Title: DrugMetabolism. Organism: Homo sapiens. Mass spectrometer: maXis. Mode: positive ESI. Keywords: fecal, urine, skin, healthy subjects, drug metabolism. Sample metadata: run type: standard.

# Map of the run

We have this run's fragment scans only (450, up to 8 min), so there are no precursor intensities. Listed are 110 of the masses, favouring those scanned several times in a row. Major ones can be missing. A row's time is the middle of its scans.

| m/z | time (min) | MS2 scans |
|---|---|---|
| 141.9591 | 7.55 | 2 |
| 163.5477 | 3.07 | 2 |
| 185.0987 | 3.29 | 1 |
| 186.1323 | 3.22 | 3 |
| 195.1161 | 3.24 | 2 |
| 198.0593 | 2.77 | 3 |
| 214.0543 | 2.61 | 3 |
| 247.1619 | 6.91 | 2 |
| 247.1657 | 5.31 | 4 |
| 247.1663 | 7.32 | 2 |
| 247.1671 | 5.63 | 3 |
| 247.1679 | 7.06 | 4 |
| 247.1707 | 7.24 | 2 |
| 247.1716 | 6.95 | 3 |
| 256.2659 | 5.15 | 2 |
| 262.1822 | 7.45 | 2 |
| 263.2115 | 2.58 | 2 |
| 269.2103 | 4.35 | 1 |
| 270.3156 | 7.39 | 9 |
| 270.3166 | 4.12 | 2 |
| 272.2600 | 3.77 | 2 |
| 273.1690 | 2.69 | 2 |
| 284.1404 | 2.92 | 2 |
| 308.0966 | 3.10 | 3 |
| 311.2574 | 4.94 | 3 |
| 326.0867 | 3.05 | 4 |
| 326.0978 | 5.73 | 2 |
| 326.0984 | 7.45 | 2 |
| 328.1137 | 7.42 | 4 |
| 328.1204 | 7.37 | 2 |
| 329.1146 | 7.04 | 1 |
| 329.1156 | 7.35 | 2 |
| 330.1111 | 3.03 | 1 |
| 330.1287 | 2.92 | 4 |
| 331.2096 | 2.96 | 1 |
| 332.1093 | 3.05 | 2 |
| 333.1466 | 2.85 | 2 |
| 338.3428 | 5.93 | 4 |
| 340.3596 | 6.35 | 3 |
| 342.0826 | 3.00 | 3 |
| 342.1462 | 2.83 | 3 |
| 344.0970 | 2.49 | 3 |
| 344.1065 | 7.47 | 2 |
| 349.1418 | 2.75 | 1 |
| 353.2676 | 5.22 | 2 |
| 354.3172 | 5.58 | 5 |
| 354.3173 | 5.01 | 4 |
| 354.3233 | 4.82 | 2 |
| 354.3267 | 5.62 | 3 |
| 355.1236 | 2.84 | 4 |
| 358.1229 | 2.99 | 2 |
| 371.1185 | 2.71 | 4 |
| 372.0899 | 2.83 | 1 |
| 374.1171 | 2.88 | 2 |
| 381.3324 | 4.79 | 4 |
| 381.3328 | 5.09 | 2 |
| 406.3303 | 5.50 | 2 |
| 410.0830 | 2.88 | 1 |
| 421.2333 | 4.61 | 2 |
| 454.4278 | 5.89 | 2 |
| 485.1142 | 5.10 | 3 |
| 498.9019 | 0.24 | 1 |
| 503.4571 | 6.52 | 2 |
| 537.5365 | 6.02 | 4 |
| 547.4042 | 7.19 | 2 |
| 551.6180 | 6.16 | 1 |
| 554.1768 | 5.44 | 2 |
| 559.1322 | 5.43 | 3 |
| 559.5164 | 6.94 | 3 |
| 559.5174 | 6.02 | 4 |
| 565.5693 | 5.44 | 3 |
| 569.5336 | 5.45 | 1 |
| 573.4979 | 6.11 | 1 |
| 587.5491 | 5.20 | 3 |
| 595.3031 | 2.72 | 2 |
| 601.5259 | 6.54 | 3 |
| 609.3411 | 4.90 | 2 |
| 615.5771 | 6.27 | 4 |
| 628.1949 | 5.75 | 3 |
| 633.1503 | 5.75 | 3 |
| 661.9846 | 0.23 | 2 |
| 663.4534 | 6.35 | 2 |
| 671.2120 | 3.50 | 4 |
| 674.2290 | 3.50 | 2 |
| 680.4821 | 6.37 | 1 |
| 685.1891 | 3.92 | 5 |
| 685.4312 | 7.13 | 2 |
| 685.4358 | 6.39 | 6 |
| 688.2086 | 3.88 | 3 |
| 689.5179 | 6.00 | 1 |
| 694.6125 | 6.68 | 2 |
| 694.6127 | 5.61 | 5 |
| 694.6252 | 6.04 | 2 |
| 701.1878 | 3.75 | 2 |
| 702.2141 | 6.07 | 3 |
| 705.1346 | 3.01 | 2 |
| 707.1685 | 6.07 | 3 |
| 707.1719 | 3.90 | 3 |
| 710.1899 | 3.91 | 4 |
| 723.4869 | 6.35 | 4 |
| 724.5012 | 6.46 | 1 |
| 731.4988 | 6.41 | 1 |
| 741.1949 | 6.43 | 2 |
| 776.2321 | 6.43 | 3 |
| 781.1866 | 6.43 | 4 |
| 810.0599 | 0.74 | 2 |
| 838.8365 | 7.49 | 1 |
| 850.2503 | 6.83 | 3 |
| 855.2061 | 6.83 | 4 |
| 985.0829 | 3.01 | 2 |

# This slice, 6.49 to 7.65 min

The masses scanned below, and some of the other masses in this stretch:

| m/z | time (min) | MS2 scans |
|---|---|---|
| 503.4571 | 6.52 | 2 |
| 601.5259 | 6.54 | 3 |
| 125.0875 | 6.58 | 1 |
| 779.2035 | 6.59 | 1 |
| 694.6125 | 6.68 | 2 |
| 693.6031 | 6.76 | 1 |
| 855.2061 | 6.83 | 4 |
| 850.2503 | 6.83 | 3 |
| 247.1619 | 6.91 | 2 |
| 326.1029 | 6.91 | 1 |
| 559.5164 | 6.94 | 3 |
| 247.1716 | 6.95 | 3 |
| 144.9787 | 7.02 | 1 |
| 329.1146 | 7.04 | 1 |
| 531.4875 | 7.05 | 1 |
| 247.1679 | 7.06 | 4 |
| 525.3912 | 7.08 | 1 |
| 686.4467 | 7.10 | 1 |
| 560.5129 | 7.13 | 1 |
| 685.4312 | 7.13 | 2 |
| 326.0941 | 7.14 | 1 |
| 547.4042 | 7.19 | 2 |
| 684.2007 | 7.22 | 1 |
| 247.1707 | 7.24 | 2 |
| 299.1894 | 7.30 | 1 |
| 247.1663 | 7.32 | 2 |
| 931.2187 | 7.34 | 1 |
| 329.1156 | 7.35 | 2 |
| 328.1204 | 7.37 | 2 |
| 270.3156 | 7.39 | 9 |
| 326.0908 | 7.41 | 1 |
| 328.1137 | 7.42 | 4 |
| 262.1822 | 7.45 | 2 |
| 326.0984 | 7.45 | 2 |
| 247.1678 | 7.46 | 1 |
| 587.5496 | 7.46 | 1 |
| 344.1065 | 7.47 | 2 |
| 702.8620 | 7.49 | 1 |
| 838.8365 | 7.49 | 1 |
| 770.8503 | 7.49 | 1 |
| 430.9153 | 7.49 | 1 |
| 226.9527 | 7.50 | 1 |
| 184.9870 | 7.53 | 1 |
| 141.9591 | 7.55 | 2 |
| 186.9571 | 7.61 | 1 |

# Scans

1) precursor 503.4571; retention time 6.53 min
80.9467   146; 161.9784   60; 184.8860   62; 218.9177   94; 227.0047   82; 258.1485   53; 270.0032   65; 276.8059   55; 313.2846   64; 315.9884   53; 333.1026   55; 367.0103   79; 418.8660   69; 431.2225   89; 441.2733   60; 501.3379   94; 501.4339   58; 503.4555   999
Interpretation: Ion formula C30H60N2NaO2+; adduct and structure open. This ion alone may not settle the call.

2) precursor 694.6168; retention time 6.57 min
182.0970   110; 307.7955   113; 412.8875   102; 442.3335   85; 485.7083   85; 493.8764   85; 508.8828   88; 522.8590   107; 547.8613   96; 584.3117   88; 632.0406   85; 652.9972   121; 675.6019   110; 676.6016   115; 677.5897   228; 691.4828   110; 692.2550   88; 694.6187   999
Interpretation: Mass differences fit NH3 to 677.5897, H2O to 676.6016. Formula: undetermined. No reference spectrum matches.

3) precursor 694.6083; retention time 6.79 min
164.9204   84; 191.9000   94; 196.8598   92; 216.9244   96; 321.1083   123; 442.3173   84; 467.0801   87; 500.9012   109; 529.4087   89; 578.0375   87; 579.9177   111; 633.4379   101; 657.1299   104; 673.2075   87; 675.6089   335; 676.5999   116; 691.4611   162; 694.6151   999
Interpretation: Mass differences fit H2O to 676.5999. Formula: undetermined. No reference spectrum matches.

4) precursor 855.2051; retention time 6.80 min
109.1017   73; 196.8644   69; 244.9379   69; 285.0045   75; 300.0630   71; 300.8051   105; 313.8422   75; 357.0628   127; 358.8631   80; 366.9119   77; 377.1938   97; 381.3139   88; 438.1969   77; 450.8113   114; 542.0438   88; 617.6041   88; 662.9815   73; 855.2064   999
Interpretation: Best ion formula, uncertain: C42H40NaO18+. A better scan would help confirm this.

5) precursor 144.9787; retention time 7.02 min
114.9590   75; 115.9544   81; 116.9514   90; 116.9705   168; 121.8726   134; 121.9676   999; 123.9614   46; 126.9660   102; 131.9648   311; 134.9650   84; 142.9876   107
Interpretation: Reads as inorganic or metal-containing ion.

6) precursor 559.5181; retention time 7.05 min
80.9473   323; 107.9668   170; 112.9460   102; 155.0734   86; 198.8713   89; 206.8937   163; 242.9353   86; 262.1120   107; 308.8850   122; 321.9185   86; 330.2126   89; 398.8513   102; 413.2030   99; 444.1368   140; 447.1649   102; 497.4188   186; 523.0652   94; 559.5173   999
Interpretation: Ion formula C34H68N2NaO2+; adduct and structure open. This ion alone may not settle the call. Much of the strong signal is not assigned to this ion.

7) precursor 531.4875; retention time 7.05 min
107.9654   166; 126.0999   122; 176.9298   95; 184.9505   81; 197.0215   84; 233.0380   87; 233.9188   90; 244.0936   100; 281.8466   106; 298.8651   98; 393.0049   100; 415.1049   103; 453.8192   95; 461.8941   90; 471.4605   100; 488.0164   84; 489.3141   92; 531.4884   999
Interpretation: Ion formula C32H64N2NaO2+; adduct and structure open. This ion alone may not settle the call.

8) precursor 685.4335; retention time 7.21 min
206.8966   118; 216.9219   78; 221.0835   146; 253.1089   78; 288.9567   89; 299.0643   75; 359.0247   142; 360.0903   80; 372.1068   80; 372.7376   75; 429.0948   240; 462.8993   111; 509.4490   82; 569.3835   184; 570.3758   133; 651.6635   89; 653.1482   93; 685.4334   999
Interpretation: Best ion formula, uncertain: C42H63NaO4P+. This ion alone may not settle the call.

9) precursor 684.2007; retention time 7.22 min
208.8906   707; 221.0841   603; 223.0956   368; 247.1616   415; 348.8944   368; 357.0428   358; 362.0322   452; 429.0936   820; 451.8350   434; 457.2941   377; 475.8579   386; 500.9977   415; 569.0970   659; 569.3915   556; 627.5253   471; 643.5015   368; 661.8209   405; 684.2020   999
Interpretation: Reads as siloxane background ion. A better scan would help confirm this.

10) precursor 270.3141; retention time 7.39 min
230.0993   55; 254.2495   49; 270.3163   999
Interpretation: Best ion formula, uncertain: C18H40N+. A better scan would help confirm this.

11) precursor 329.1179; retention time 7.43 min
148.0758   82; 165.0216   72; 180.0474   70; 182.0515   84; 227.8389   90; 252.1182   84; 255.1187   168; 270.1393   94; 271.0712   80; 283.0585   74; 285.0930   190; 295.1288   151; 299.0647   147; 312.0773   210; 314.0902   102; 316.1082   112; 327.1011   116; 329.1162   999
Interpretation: Mass differences fit H2S to 295.1288, C2H2O3 to 255.1187. Formula: undetermined. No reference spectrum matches.

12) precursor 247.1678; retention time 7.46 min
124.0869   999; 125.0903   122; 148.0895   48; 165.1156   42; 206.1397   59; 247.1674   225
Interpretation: Best ion formula, uncertain: C12H19N6+. A better scan would help confirm this.
Assigned peaks: 124.0869: C6H10N3+; 206.1397: C10H16N5+ (C2H3N lost); 247.1674: precursor

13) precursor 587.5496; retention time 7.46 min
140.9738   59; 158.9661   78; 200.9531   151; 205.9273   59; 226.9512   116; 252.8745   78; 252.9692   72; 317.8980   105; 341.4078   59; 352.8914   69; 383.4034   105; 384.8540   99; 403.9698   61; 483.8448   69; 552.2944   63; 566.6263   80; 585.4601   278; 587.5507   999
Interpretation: Ion formula C36H72N2NaO2+; adduct and structure open. This ion alone may not settle the call.

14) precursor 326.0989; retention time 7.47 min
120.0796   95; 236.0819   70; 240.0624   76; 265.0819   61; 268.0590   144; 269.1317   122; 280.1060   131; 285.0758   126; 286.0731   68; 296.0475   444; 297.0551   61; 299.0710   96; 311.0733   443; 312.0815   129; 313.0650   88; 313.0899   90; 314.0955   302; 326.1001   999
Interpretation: Ranked ion formulas (unconfirmed): C13H16N3O7+ 0.20. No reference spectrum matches.

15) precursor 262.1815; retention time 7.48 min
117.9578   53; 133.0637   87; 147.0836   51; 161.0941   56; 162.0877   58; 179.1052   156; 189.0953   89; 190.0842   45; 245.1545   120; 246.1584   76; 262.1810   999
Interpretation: Best ion formula, uncertain: C16H24NO2+.
Assigned peaks: 133.0637: C9H9O+; 161.0941: C11H13O+; 179.1052: C11H15O2+ (C5H9N lost); 190.0842: C11H12NO2+ (C5H12 lost); 245.1545: C16H21O2+ (NH3 lost); 262.1810: precursor
Possible structures for C16H23NO2 [M+H]+ (probability): 6-[(4S)-4-aminopentyl]-8-ethyl-2,3-dihydrochromen-4-one, CCc1cc(CCCC(C)N)cc2c1OCCC2=O 11%; other 89%

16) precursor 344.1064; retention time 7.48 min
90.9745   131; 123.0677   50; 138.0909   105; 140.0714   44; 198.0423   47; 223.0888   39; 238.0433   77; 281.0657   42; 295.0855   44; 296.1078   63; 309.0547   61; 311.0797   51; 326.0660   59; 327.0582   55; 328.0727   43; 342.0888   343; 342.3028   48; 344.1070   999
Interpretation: Ranked ion formulas (unconfirmed): C15H17F3N3OS+ 0.63. The first would be C15H16F3N3OS as [M+H]+. If C15H17F3N3OS+: assigned product ions: 328.0727 C14H13F3N3OS+, 238.0433 C10H9FN3OS+, 223.0888 C11H15N2OS+, 138.0909 C8H12NO+. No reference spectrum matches.

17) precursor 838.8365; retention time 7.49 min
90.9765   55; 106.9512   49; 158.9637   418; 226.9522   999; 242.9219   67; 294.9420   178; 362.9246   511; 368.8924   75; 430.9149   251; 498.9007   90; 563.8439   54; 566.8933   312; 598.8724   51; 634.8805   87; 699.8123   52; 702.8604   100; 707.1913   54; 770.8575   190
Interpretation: Reads as salt cluster ion.

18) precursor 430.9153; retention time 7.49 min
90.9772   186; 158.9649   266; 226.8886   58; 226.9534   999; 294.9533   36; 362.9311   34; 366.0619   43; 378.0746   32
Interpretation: Reads as salt cluster ion.

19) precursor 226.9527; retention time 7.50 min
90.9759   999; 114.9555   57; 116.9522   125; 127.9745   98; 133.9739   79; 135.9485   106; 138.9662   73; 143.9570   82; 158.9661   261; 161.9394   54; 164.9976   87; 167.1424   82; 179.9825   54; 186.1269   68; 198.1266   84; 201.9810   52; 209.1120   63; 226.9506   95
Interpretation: Reads as salt cluster ion. A better scan would help confirm this.

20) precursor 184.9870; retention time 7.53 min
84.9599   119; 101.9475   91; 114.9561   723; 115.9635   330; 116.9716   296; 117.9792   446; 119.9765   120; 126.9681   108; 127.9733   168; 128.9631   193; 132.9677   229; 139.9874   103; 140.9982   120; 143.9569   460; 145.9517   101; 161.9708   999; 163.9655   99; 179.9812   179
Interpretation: Reads as inorganic or metal-containing ion.

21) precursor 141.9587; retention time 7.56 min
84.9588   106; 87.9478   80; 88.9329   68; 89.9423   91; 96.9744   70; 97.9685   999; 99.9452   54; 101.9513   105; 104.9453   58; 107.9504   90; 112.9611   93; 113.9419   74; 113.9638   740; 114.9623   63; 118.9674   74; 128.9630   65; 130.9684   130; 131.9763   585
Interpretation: Reads as inorganic or metal-containing ion.

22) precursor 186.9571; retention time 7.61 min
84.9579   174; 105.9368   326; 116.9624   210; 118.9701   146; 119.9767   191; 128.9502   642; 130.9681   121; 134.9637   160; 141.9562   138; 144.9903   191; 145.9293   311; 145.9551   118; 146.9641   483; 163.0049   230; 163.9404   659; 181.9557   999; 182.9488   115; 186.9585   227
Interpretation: Reads as inorganic or metal-containing ion.

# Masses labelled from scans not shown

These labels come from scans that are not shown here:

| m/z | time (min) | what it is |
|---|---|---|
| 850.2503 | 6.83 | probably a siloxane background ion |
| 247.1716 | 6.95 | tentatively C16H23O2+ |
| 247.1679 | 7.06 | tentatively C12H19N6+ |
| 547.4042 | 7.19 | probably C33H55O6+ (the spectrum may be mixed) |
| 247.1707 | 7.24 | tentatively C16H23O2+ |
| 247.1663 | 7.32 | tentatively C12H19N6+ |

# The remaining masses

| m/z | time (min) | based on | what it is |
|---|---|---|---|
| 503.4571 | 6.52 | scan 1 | probably C30H60N2NaO2+ |
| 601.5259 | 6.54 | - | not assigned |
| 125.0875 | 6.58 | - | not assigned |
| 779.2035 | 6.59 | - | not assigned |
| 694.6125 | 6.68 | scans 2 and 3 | not assigned |
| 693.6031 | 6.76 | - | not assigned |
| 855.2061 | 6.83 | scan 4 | tentatively C42H40NaO18+ |
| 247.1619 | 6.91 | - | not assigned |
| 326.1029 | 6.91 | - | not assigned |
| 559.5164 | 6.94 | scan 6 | probably C34H68N2NaO2+ (the spectrum may be mixed) |
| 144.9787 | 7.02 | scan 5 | probably an inorganic or metal-containing ion |
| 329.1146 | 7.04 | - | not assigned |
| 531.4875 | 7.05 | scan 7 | probably C32H64N2NaO2+ |
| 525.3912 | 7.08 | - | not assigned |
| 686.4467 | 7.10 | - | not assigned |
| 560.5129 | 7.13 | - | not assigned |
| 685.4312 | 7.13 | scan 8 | tentatively C42H63NaO4P+ |
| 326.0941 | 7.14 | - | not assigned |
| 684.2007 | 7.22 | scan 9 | probably a siloxane background ion |
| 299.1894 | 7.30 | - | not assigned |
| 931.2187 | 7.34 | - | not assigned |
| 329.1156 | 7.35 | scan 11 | not assigned |
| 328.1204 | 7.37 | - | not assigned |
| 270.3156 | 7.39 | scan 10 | tentatively C18H40N+ |
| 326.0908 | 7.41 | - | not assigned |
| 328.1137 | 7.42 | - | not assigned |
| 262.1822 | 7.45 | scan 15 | tentatively C16H24NO2+ |
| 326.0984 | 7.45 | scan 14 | not assigned |
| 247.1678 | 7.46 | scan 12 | tentatively C12H19N6+ |
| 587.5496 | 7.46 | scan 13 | probably C36H72N2NaO2+ |
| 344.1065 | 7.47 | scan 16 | not assigned |
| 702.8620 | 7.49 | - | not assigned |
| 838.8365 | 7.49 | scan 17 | probably a salt cluster ion |
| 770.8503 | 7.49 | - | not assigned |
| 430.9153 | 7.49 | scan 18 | probably a salt cluster ion |
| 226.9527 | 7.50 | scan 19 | probably a salt cluster ion |
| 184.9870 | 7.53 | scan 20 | probably an inorganic or metal-containing ion |
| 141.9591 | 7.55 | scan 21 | probably an inorganic or metal-containing ion |
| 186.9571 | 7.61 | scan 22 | probably an inorganic or metal-containing ion |